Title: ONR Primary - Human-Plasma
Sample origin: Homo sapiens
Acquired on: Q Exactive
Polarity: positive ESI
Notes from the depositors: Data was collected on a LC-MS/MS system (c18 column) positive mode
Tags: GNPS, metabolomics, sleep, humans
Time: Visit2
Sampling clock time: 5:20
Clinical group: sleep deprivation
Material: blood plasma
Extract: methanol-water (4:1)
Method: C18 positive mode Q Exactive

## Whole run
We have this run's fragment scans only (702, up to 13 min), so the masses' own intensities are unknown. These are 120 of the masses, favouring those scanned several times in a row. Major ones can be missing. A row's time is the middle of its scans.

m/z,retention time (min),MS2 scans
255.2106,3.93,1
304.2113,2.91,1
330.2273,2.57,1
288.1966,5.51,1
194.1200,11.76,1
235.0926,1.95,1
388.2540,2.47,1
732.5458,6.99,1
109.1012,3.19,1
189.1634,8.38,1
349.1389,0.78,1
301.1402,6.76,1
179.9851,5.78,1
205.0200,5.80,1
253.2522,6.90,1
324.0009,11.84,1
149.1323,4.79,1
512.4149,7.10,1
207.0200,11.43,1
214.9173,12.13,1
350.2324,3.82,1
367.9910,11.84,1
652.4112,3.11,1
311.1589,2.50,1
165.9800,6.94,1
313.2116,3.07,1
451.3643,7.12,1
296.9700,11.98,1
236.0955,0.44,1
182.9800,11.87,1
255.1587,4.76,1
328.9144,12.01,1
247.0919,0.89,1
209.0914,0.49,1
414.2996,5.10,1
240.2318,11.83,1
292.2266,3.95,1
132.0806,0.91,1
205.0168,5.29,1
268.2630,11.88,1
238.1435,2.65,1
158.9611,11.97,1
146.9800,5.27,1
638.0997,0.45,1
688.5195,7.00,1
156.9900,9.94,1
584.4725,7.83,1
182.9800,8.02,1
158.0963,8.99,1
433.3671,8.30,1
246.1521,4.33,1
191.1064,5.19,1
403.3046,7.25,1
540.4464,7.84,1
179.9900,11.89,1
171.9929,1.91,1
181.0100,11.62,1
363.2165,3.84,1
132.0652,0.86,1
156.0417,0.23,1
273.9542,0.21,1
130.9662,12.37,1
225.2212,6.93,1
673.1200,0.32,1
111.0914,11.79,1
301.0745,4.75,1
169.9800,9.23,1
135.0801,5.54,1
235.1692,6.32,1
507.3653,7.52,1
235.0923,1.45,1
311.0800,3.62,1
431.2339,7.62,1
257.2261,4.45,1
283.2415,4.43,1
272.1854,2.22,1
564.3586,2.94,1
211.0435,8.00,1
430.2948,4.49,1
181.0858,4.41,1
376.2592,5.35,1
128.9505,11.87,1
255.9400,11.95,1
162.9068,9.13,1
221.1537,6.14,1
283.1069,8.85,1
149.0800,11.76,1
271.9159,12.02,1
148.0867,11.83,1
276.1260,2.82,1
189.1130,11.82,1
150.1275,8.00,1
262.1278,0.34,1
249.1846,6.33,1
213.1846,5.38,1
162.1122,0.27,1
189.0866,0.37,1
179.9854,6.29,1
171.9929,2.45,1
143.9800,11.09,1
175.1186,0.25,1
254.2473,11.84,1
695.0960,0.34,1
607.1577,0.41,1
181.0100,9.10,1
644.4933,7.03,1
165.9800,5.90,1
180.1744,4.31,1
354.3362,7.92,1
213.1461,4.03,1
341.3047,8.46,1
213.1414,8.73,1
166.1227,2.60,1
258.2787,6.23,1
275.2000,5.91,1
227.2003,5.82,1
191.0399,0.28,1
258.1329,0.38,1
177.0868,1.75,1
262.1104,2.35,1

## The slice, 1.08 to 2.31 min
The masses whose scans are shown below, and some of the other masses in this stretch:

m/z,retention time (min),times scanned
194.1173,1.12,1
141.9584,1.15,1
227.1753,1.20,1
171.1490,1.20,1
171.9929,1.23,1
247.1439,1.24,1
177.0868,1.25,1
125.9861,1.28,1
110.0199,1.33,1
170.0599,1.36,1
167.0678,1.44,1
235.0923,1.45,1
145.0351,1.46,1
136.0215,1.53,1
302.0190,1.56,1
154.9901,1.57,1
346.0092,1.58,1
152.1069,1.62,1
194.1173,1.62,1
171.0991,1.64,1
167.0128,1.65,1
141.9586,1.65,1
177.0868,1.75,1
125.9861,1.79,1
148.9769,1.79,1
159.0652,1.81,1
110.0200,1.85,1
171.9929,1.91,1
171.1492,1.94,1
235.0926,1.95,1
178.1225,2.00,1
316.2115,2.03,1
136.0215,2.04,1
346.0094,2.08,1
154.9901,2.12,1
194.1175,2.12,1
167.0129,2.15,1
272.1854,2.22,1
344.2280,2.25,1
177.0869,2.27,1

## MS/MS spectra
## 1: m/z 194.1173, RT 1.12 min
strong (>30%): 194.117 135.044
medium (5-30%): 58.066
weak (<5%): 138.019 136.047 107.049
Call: Tentatively (4-carboxyphenyl)methyl-trimethylazanium, C[N+](C)(C)Cc1ccc(C(=O)O)cc1 or a related isomer (C11H16NO2, [M]+).
Assigned peaks: 58.066 = C3H8N+ | 107.049 = C7H7O+ (loss of C4H9NO) | 135.044 = C8H7O2+ (loss of C3H9N) | 194.117 = precursor
Chance of each structure for C11H16NO2 [M]+: (4-carboxyphenyl)methyl-trimethylazanium, C[N+](C)(C)Cc1ccc(C(=O)O)cc1 40% | (3-carboxyphenyl)methyl-trimethylazanium, C[N+](C)(C)Cc1cccc(C(=O)O)c1 6% | not listed 54%

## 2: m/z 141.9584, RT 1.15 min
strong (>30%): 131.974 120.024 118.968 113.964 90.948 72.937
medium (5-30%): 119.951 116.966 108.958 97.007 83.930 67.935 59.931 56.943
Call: Reads as inorganic or metal-containing ion.

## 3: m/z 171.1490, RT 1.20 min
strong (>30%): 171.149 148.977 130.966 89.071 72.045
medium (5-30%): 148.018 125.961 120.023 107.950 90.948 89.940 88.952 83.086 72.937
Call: Tentative composition C9H19N2O+.

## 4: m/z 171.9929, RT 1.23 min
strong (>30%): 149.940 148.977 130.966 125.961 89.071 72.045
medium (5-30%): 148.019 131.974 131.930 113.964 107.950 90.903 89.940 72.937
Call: Reads as inorganic or metal-containing ion.

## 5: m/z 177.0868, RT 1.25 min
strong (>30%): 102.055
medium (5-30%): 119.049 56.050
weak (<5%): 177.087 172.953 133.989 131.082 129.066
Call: Likely Ethylenediaminediacetic acid, O=C(O)CNCCNCC(=O)O (C6H12N2O4, [M+H]+). Likely class: Carboxylic acids and derivatives.
Assigned peaks: 56.050 = C3H6N+ | 102.055 = C4H8NO2+ from *CCNCC(=O)O | 177.087 = precursor
Chance of each structure for C6H12N2O4 [M+H]+: Ethylenediaminediacetic acid, O=C(O)CNCCNCC(=O)O 71% | 2-[2-aminoethyl(carboxymethyl)amino]acetic acid, NCCN(CC(=O)O)CC(=O)O 11% | not listed 18%

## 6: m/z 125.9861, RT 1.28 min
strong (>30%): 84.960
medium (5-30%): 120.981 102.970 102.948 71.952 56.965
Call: Probably not a sample metabolite as such: calcium adduct ion, CaC3H4NO2+.

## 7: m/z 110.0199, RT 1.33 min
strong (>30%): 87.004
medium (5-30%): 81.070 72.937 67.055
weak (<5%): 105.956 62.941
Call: Reads as inorganic or metal-containing ion. This scan alone may not settle the call.

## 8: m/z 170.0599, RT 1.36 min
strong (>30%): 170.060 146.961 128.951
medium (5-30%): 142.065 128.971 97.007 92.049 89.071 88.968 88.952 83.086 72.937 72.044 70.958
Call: Composition C11H8NO+; not identified further. Some main peaks are unassigned, so the spectrum may be mixed.

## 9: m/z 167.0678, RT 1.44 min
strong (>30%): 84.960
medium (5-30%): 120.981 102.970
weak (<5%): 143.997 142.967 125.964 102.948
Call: Reads as inorganic or metal-containing ion.

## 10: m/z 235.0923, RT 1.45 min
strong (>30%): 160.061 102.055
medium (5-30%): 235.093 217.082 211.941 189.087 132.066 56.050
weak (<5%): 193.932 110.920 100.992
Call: Likely Ethylenediaminetriacetic acid, O=C(O)CNCCN(CC(=O)O)CC(=O)O (C8H14N2O6, [M+H]+). Likely class: Carboxylic acids and derivatives.
Assigned peaks: 56.050 = C3H6N+ | 102.055 = C4H8NO2+ from *CCNCC(=O)O | 132.066 = C5H10NO3+ | 160.061 = C6H10NO4+ from *CCN(CC(=O)O)CC(=O)O | 189.087 = C7H13N2O4+ (loss of CH2O2) | 217.082 = C8H13N2O5+ (loss of H2O) | 235.093 = precursor
Chance of each structure for C8H14N2O6 [M+H]+: Ethylenediaminetriacetic acid, O=C(O)CNCCN(CC(=O)O)CC(=O)O 70% | not listed 30%

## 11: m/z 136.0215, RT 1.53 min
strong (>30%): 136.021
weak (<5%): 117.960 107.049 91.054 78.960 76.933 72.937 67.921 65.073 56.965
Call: Reads as inorganic or metal-containing ion. This scan alone may not settle the call.

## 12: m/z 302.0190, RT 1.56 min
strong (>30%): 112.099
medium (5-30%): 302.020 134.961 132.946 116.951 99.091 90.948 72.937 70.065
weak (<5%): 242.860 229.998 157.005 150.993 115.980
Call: Fragments with one fitting formula: 99.091 C5H11N2+, 70.065 C4H8N+.

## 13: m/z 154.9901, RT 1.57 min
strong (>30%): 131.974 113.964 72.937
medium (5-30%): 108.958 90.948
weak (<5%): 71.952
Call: Reads as inorganic or metal-containing ion.

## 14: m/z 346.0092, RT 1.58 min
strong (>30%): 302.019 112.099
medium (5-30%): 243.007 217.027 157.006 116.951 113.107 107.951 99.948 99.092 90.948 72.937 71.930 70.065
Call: Precursor loses CO2 to 302.019. Fragments with one fitting formula: 113.107 C6H13N2+, 99.092 C5H11N2+, 70.065 C4H8N+.

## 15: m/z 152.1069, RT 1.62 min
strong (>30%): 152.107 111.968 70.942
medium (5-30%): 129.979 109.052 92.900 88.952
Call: Reads as inorganic or metal-containing ion.

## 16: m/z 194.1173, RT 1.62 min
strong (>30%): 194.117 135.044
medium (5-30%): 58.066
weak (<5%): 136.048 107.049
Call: Tentatively (4-carboxyphenyl)methyl-trimethylazanium, C[N+](C)(C)Cc1ccc(C(=O)O)cc1 or a related isomer (C11H16NO2, [M]+).
Assigned peaks: 58.066 = C3H8N+ | 107.049 = C7H7O+ (loss of C4H9NO) | 135.044 = C8H7O2+ (loss of C3H9N) | 194.117 = precursor
Chance of each structure for C11H16NO2 [M]+: (4-carboxyphenyl)methyl-trimethylazanium, C[N+](C)(C)Cc1ccc(C(=O)O)cc1 40% | (3-carboxyphenyl)methyl-trimethylazanium, C[N+](C)(C)Cc1cccc(C(=O)O)c1 6% | not listed 54%

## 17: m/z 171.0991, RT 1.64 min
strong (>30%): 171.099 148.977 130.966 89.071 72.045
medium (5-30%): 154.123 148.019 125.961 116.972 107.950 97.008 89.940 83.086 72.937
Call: No confident match or formula.

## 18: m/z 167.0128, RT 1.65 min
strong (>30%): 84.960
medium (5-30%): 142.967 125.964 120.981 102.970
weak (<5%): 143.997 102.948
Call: Reads as inorganic or metal-containing ion.

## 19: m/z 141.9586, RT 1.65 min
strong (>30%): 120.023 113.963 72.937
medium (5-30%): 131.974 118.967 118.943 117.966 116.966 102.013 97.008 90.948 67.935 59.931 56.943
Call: Reads as inorganic or metal-containing ion.

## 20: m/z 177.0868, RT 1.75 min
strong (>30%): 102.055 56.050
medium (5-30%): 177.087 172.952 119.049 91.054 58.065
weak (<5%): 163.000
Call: Likely Ethylenediaminediacetic acid, O=C(O)CNCCNCC(=O)O (C6H12N2O4, [M+H]+). Likely class: Carboxylic acids and derivatives.
Assigned peaks: 56.050 = C3H6N+ | 58.065 = C3H8N+ | 102.055 = C4H8NO2+ from *CCNCC(=O)O | 177.087 = precursor
Chance of each structure for C6H12N2O4 [M+H]+: Ethylenediaminediacetic acid, O=C(O)CNCCNCC(=O)O 71% | 2-[2-aminoethyl(carboxymethyl)amino]acetic acid, NCCN(CC(=O)O)CC(=O)O 11% | not listed 18%

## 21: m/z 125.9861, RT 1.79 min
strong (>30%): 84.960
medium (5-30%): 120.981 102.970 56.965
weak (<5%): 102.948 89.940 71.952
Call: Probably not a sample metabolite as such: calcium adduct ion, CaC3H4NO2+.

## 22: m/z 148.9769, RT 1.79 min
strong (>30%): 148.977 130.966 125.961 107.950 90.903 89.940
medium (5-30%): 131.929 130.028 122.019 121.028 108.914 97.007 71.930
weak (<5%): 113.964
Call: Reads as inorganic or metal-containing ion.

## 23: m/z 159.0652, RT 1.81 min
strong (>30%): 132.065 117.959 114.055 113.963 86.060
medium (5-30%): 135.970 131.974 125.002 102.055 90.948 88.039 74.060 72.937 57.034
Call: Reads as inorganic or metal-containing ion. This scan alone may not settle the call.

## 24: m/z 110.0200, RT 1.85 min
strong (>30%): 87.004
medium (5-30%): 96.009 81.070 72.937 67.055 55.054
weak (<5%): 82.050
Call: Reads as inorganic or metal-containing ion. This scan alone may not settle the call.

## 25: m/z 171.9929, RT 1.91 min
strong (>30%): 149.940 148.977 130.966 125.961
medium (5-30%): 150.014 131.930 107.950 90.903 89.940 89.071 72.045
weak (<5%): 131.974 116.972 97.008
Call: Reads as inorganic or metal-containing ion.

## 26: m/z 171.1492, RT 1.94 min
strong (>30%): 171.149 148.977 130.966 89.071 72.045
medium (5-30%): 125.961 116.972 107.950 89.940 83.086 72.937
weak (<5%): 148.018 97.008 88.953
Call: Tentative composition C9H19N2O+. Some main peaks are unassigned, so the spectrum may be mixed.

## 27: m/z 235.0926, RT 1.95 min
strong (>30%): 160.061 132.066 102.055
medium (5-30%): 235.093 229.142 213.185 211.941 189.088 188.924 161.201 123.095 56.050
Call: [M+H]+ of C8H14N2O6; best candidate, uncertain: Ethylenediaminetriacetic acid, O=C(O)CNCCN(CC(=O)O)CC(=O)O. Likely class: Carboxylic acids and derivatives.
Assigned peaks: 56.050 = C3H6N+ | 102.055 = C4H8NO2+ | 132.066 = C5H10NO3+ | 160.061 = C6H10NO4+ (loss of C2H5NO2) | 189.088 = C7H13N2O4+ (loss of CH2O2) | 235.093 = precursor
Chance of each structure for C8H14N2O6 [M+H]+: Ethylenediaminetriacetic acid, O=C(O)CNCCN(CC(=O)O)CC(=O)O 69% | not listed 31%

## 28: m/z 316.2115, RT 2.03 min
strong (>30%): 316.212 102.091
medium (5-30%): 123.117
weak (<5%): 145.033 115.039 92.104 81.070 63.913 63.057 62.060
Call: Likely formula C16H29NO5 ([M+H]+, ion C16H30NO5+). Likely class: Fatty Acyls.
Assigned peaks: 62.060 = C2H8NO+ | 81.070 = C6H9+ | 102.091 = C5H12NO+ | 123.117 = C9H15+ | 316.212 = precursor
Chance of each structure for C16H29NO5 [M+H]+: COC(=O)CCC(=O)OCCN1C(C)(C)CC(O)CC1(C)C 11% | CC1(C)CC(OC(=O)CCCC(=O)O)CC(C)(C)N1CCO (in silico) 3% | COC(=O)CCC(=O)OC1CC(C)(C)N(CCO)C(C)(C)C1 (in silico) 3% | not listed 83%

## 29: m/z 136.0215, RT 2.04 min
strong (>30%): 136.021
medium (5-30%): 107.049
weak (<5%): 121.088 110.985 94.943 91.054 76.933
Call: Reads as inorganic or metal-containing ion. This scan alone may not settle the call.

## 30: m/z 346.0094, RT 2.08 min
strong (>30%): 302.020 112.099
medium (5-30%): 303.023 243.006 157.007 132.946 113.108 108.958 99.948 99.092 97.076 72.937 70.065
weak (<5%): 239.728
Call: Precursor loses CO2 to 302.020. Fragments with one fitting formula: 99.092 C5H11N2+, 97.076 C5H9N2+, 70.065 C4H8N+.

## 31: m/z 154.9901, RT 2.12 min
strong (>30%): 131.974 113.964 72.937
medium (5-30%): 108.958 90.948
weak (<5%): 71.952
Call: Reads as inorganic or metal-containing ion.

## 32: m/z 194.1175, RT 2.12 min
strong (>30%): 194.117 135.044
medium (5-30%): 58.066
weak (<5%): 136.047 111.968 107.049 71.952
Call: Tentatively (4-carboxyphenyl)methyl-trimethylazanium, C[N+](C)(C)Cc1ccc(C(=O)O)cc1 or a related isomer (C11H16NO2, [M]+).
Assigned peaks: 58.066 = C3H8N+ | 107.049 = C7H7O+ (loss of C4H9NO) | 135.044 = C8H7O2+ (loss of C3H9N) | 194.117 = precursor
Chance of each structure for C11H16NO2 [M]+: (4-carboxyphenyl)methyl-trimethylazanium, C[N+](C)(C)Cc1ccc(C(=O)O)cc1 40% | (3-carboxyphenyl)methyl-trimethylazanium, C[N+](C)(C)Cc1cccc(C(=O)O)c1 6% | not listed 54%

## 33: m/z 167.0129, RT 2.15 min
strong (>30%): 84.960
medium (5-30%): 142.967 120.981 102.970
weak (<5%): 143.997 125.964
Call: Reads as inorganic or metal-containing ion.

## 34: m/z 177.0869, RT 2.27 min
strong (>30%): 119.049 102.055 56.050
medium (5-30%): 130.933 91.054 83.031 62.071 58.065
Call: Likely Ethylenediaminediacetic acid, O=C(O)CNCCNCC(=O)O (C6H12N2O4, [M+H]+). Likely class: Carboxylic acids and derivatives.
Assigned peaks: 56.050 = C3H6N+ | 58.065 = C3H8N+ | 102.055 = C4H8NO2+ from *CCNCC(=O)O
Chance of each structure for C6H12N2O4 [M+H]+: Ethylenediaminediacetic acid, O=C(O)CNCCNCC(=O)O 70% | 2-[2-aminoethyl(carboxymethyl)amino]acetic acid, NCCN(CC(=O)O)CC(=O)O 11% | not listed 19%

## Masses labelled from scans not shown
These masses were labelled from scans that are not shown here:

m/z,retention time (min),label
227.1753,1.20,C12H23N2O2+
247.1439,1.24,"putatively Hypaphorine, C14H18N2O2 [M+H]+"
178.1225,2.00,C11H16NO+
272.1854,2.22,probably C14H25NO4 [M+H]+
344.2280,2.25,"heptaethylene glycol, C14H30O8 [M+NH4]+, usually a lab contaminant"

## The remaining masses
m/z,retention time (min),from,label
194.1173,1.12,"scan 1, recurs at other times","tentatively (4-carboxyphenyl)methyl-trimethylazanium or an isomer, C11H16NO2 [M]+, usually a lab contaminant (perhaps background, or a peak's tail)"
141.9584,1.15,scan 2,probably an inorganic or metal-containing ion
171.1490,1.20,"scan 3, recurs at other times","tentatively C9H19N2O+ (perhaps background, or a peak's tail)"
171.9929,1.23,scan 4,probably an inorganic or metal-containing ion
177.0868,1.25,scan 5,"likely Ethylenediaminediacetic acid, C6H12N2O4 [M+H]+"
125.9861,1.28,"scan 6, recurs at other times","probably a calcium adduct ion (perhaps background, or a peak's tail)"
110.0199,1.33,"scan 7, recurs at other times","probably an inorganic or metal-containing ion (perhaps background, or a peak's tail)"
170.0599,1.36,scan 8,probably C11H8NO+ (the spectrum may be mixed)
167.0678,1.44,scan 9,probably an inorganic or metal-containing ion
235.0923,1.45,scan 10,"likely Ethylenediaminetriacetic acid, C8H14N2O6 [M+H]+"
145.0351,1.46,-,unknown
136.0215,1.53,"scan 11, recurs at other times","probably an inorganic or metal-containing ion (perhaps background, or a peak's tail)"
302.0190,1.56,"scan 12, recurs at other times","unknown (perhaps background, or a peak's tail)"
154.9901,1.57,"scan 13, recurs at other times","probably an inorganic or metal-containing ion (perhaps background, or a peak's tail)"
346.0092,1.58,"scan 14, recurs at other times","unknown (perhaps background, or a peak's tail)"
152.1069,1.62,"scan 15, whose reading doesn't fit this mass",unknown
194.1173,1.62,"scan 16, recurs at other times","tentatively (4-carboxyphenyl)methyl-trimethylazanium or an isomer, C11H16NO2 [M]+, usually a lab contaminant (perhaps background, or a peak's tail)"
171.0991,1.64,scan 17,unknown
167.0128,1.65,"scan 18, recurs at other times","probably an inorganic or metal-containing ion (perhaps background, or a peak's tail)"
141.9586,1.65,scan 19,probably an inorganic or metal-containing ion
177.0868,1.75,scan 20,"likely Ethylenediaminediacetic acid, C6H12N2O4 [M+H]+"
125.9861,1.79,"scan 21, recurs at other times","probably a calcium adduct ion (perhaps background, or a peak's tail)"
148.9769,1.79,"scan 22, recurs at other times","probably an inorganic or metal-containing ion (perhaps background, or a peak's tail)"
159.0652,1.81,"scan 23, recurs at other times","probably an inorganic or metal-containing ion (perhaps background, or a peak's tail)"
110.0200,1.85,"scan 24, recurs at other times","probably an inorganic or metal-containing ion (perhaps background, or a peak's tail)"
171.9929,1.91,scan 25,probably an inorganic or metal-containing ion
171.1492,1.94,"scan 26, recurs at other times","tentatively C9H19N2O+ (the spectrum may be mixed) (perhaps background, or a peak's tail)"
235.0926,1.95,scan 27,"tentatively Ethylenediaminetriacetic acid, C8H14N2O6 [M+H]+"
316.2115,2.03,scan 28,probably C16H29NO5 [M+H]+
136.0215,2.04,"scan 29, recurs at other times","probably an inorganic or metal-containing ion (perhaps background, or a peak's tail)"
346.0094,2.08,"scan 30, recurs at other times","unknown (perhaps background, or a peak's tail)"
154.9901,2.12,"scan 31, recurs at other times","probably an inorganic or metal-containing ion (perhaps background, or a peak's tail)"
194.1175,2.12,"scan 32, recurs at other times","tentatively (4-carboxyphenyl)methyl-trimethylazanium or an isomer, C11H16NO2 [M]+, usually a lab contaminant (perhaps background, or a peak's tail)"
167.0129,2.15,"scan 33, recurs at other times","probably an inorganic or metal-containing ion (perhaps background, or a peak's tail)"
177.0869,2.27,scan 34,"likely Ethylenediaminediacetic acid, C6H12N2O4 [M+H]+"